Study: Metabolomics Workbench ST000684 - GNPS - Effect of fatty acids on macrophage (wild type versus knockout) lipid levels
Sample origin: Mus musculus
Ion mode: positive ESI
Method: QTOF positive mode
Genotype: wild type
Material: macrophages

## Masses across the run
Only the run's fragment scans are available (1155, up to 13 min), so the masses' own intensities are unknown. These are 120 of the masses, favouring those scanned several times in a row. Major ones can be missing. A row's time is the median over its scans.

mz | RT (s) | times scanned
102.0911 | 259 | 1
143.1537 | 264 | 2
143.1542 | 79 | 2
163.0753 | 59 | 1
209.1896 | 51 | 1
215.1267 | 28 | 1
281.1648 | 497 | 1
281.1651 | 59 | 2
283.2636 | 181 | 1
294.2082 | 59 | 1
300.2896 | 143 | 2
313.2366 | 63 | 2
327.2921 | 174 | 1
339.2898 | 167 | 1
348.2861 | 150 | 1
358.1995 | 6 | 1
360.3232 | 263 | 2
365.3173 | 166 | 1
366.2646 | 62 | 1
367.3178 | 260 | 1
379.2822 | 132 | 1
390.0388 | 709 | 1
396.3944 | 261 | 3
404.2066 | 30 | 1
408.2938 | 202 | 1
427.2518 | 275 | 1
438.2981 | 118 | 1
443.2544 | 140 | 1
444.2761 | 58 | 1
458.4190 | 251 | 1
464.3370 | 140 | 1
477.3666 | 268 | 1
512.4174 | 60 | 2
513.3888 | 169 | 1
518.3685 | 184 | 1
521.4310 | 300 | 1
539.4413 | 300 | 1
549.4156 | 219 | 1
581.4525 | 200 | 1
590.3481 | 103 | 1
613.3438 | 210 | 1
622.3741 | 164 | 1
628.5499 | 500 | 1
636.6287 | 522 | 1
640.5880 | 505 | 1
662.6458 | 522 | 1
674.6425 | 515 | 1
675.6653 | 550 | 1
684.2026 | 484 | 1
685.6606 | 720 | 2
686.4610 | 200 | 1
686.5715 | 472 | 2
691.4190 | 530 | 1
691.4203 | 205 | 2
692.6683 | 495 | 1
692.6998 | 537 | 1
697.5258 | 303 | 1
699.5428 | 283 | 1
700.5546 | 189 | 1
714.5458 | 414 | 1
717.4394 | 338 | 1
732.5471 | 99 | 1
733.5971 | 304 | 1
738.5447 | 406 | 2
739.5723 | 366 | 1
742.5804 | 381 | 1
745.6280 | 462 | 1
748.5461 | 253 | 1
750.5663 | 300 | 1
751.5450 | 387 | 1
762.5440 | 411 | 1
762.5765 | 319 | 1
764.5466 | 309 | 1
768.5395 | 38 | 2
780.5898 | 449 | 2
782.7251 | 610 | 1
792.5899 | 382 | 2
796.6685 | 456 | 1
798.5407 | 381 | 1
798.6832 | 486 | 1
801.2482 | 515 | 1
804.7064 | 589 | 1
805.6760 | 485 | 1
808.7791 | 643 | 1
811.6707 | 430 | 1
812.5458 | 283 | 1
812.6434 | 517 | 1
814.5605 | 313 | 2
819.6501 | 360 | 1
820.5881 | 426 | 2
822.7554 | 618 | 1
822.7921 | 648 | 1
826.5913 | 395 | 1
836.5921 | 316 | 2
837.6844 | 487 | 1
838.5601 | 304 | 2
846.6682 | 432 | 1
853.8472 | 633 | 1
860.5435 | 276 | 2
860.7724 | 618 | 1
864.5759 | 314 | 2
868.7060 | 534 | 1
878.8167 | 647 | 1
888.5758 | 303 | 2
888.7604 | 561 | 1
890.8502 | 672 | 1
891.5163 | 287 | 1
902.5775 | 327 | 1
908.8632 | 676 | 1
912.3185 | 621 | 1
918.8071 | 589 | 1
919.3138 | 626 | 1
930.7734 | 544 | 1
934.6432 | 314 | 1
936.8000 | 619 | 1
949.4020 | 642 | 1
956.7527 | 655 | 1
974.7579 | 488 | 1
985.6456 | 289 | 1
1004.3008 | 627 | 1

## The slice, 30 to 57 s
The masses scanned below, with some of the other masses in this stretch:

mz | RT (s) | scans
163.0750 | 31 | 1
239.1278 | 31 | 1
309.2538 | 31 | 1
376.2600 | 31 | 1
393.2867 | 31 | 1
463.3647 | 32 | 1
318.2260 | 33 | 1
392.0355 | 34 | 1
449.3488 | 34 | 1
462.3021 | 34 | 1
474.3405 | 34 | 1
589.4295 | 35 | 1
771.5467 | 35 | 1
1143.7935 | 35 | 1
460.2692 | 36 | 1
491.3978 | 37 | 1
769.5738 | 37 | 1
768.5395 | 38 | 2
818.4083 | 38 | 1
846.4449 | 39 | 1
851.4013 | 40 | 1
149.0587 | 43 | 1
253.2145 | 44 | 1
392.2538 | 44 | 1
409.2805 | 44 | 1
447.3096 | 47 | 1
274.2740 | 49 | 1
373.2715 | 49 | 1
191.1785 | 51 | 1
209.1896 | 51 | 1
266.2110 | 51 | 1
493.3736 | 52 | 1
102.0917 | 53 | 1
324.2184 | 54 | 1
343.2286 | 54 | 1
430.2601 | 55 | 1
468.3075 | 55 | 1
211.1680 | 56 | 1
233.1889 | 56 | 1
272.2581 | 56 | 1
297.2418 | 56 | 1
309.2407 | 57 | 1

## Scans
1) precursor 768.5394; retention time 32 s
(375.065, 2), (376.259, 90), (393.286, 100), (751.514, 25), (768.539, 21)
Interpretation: Tentatively CC(C)(C)C(=O)Nc1cc(NC(=O)C(C)(C)C)cc(NC(=O)C(C)(C)C)c1 (C21H33N3O3, [2M+NH4]+). Class: Benzene and substituted derivatives. This ion alone may not settle the call.
Peak assignments:
376.259 = C21H34N3O3+
393.286 = C21H37N4O3+
751.514 = C42H67N6O6+ (NH3 lost)
768.539 = C42H70N7O6+ precursor

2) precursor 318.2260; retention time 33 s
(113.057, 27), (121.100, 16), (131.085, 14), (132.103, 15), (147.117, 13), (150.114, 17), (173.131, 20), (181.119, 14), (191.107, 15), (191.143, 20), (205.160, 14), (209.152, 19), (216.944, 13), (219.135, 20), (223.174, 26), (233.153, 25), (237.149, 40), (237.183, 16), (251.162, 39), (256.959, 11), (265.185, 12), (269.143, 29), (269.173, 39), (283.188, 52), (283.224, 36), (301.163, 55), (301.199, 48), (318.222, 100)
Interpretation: Mass differences fit NH3 to 301.199, H2O + NH3 to 283.188. By mass alone: 147.117 C11H15+.

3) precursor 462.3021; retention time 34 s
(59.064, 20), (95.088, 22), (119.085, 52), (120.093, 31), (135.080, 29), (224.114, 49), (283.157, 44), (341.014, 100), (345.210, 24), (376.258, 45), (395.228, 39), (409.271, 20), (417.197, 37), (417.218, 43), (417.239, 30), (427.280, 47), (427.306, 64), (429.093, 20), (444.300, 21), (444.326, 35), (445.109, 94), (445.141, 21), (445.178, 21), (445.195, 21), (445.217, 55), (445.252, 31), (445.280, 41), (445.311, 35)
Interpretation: By mass alone: 135.080 C9H11O+, 119.085 C9H11+.

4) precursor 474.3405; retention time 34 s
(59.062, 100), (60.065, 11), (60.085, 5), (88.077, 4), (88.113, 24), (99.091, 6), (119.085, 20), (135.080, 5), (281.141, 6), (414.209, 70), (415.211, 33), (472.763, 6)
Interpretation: By mass alone: 119.085 C9H11+, 99.091 C5H11N2+, 88.113 C5H14N+.

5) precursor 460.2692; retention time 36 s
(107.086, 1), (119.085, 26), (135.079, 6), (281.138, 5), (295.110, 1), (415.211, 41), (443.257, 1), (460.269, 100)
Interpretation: Ion formula probably C26H38NO6+.
Peak assignments:
119.085 = C9H11+
281.138 = C15H21O5+
415.211 = C24H31O6+ (C2H7N lost)
460.269 = C26H38NO6+ precursor

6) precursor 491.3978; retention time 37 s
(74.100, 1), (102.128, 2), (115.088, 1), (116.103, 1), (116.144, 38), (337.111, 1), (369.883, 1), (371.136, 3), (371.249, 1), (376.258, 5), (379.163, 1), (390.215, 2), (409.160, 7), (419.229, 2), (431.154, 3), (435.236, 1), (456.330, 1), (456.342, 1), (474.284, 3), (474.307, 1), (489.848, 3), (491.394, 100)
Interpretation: By mass alone: 116.144 C7H18N+, 102.128 C6H16N+.

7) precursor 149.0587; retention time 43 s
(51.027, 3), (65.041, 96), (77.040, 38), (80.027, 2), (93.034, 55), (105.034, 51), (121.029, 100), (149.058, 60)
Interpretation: Ion formula C9H9O2+; adduct and structure open.
Possible structures (probability):
2-Hydroxyethyl benzoate, O=C(OCCO)c1ccccc1 as [M+H-H2O]+ 0.39
2-phenyl-1,3-dioxolan-2-ol, OC1(c2ccccc2)OCCO1 as [M+H-H2O]+ 0.06
Vinyl benzoate, C=COC(=O)c1ccccc1 as [M+H]+ 0.06
Cinnamic acid, O=C(O)C=Cc1ccccc1 as [M+H]+ 0.04
none of these 0.45
Peak assignments:
93.034 = C6H5O+ (C3H4O lost)
105.034 = C7H5O+ (C2H4O lost)
121.029 = C7H5O2+ (C2H4 lost)
149.058 = C9H9O2+ precursor

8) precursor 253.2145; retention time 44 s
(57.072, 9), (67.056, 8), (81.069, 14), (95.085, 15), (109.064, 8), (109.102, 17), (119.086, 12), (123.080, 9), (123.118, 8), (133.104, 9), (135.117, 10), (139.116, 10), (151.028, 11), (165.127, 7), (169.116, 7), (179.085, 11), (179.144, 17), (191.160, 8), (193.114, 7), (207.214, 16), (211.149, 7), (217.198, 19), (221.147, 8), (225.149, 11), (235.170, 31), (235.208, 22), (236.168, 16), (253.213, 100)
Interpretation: By mass alone: 135.117 C10H15+, 123.080 C8H11O+, 95.085 C7H11+.

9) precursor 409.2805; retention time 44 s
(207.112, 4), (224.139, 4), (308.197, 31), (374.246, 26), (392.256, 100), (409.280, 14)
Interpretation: Ion formula probably C21H37N4O4+.
Possible structures for C21H33N3O4 [M+NH4]+ (probability):
CC(C)(C)C(=O)Nc1cc(NC(=O)C(C)(C)C)c(O)c(NC(=O)C(C)(C)C)c1 (in silico) 0.17
none of these 0.83
Peak assignments:
207.112 = C11H15N2O2+
308.197 = C16H26N3O3+
392.256 = C21H34N3O4+ (NH3 lost)
409.280 = C21H37N4O4+ precursor

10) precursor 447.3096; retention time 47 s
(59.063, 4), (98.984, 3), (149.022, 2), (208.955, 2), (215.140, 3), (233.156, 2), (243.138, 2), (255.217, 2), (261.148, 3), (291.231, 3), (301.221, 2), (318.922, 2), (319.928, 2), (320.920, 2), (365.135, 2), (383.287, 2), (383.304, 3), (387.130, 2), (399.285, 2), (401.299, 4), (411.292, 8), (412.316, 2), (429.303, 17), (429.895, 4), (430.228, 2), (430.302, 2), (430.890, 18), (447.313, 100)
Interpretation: Ion formula C27H43O5+; adduct and structure open. This scan alone may not settle the call.

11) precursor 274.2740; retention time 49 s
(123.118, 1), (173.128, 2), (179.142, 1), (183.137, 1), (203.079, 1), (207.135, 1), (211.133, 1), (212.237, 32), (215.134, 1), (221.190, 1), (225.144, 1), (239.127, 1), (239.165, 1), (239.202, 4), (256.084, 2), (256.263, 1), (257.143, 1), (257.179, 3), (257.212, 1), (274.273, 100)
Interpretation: Ion formula C16H36NO2+; adduct and structure open.
Peak assignments:
212.237 = C14H30N+ (C2H6O2 lost)
274.273 = C16H36NO2+ precursor

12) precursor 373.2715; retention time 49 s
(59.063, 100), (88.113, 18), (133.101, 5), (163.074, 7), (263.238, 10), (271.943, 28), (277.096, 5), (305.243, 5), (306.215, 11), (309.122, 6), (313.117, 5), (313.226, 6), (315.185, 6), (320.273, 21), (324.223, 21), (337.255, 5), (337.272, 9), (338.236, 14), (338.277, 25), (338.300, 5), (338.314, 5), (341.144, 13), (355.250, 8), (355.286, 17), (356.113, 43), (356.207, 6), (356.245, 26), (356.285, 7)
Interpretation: Mass differences fit NH3 to 356.245. By mass alone: 133.101 C10H13+, 88.113 C5H14N+.

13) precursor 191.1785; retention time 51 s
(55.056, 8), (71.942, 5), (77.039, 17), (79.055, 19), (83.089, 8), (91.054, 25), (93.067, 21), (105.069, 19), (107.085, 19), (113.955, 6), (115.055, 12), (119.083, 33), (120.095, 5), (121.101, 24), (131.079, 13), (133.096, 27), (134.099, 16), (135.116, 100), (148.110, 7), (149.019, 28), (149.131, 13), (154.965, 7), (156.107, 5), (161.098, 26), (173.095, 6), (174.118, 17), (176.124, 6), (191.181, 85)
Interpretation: Ion formula C14H23+; adduct and structure open. This scan alone may not settle the call.
Peak assignments:
77.039 = C6H5+
79.055 = C6H7+
91.054 = C7H7+
105.069 = C8H9+ (C6H14 lost)
107.085 = C8H11+ (C6H12 lost)
121.101 = C9H13+ (C5H10 lost)
135.116 = C10H15+ (C4H8 lost)
191.181 = C14H23+ precursor

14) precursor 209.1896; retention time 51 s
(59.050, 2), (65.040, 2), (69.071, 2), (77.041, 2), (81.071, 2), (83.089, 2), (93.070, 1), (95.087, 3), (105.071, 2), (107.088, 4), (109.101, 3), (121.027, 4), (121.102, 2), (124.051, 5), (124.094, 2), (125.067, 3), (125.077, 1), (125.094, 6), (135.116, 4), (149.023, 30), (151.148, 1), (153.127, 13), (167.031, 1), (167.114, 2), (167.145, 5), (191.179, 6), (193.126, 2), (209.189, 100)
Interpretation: Ion formula C14H25O+; adduct and structure open. This scan alone may not settle the call.

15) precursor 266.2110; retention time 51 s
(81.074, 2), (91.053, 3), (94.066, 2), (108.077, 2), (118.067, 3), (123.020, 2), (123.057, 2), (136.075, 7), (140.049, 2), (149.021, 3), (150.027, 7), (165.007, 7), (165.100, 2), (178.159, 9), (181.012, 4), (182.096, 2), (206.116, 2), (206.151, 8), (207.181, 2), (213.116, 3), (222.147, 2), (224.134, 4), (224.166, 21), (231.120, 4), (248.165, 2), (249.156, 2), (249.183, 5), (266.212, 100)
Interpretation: Ion formula probably C16H28NO2+.

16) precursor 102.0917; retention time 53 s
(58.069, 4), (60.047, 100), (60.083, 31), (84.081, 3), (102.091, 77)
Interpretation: Ion formula probably C5H12NO+.

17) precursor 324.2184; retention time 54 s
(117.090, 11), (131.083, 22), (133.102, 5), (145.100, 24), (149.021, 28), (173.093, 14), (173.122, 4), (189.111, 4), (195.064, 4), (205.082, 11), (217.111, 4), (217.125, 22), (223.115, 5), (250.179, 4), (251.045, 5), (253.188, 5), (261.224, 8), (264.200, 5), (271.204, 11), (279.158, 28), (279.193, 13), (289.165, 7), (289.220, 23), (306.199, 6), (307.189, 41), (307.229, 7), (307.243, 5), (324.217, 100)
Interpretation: Ion formula probably C18H30NO4+.

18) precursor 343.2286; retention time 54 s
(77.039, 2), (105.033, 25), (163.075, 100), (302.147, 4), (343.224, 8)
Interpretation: Formula candidates: C22H31O3+, score 0.36.

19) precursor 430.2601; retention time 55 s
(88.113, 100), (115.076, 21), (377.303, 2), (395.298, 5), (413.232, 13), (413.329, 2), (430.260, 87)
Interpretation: Formula candidates: C25H36NO5+, score 0.77. Assuming C25H36NO5+: peaks explained: 413.232 C25H33O5+, 115.076 C6H11O2+. Mass differences fit NH3 to 413.232.

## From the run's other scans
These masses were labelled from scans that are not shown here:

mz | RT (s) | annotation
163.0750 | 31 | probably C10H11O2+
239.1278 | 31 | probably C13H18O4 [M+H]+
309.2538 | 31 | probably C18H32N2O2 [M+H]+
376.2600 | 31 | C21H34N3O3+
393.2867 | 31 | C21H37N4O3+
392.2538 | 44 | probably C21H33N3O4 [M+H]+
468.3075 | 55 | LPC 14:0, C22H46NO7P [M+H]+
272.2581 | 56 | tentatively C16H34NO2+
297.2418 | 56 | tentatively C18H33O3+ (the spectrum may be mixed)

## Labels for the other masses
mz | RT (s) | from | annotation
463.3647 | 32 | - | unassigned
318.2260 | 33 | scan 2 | unassigned
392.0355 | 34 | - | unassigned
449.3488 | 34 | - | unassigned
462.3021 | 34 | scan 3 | unassigned
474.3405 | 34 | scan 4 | unassigned
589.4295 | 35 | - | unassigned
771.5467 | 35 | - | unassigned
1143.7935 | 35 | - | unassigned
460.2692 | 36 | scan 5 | tentatively C26H38NO6+
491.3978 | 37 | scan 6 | unassigned
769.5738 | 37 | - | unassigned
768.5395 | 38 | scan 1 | tentatively CC(C)(C)C(=O)Nc1cc(NC(=O)C(C)(C)C)cc(NC(=O)C(C)(C)C)c1, C21H33N3O3 [2M+NH4]+, usually a lab contaminant
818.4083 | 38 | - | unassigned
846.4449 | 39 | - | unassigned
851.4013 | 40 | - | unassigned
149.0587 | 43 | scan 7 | C9H9O2+
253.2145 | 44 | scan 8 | unassigned
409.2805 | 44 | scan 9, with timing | probably [M+NH4]+ of the molecule that gives 392.2538 (C21H33N3O4)
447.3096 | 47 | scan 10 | probably C27H43O5+
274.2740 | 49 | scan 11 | C16H36NO2+
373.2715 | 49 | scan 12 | unassigned
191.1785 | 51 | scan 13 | probably C14H23+
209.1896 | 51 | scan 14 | probably C14H25O+
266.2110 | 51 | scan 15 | tentatively C16H28NO2+
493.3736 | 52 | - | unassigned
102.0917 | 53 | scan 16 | tentatively C5H12NO+
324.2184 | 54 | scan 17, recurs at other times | tentatively C18H30NO4+ (perhaps background, or a peak's tail)
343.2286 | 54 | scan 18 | unassigned
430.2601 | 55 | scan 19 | unassigned
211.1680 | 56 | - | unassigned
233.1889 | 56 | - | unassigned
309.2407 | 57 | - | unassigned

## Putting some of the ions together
- At 44 s, 2 masses probably come from one molecule, C21H33N3O4: 392.2538 [M+H]+ and 409.2805 [M+NH4]+.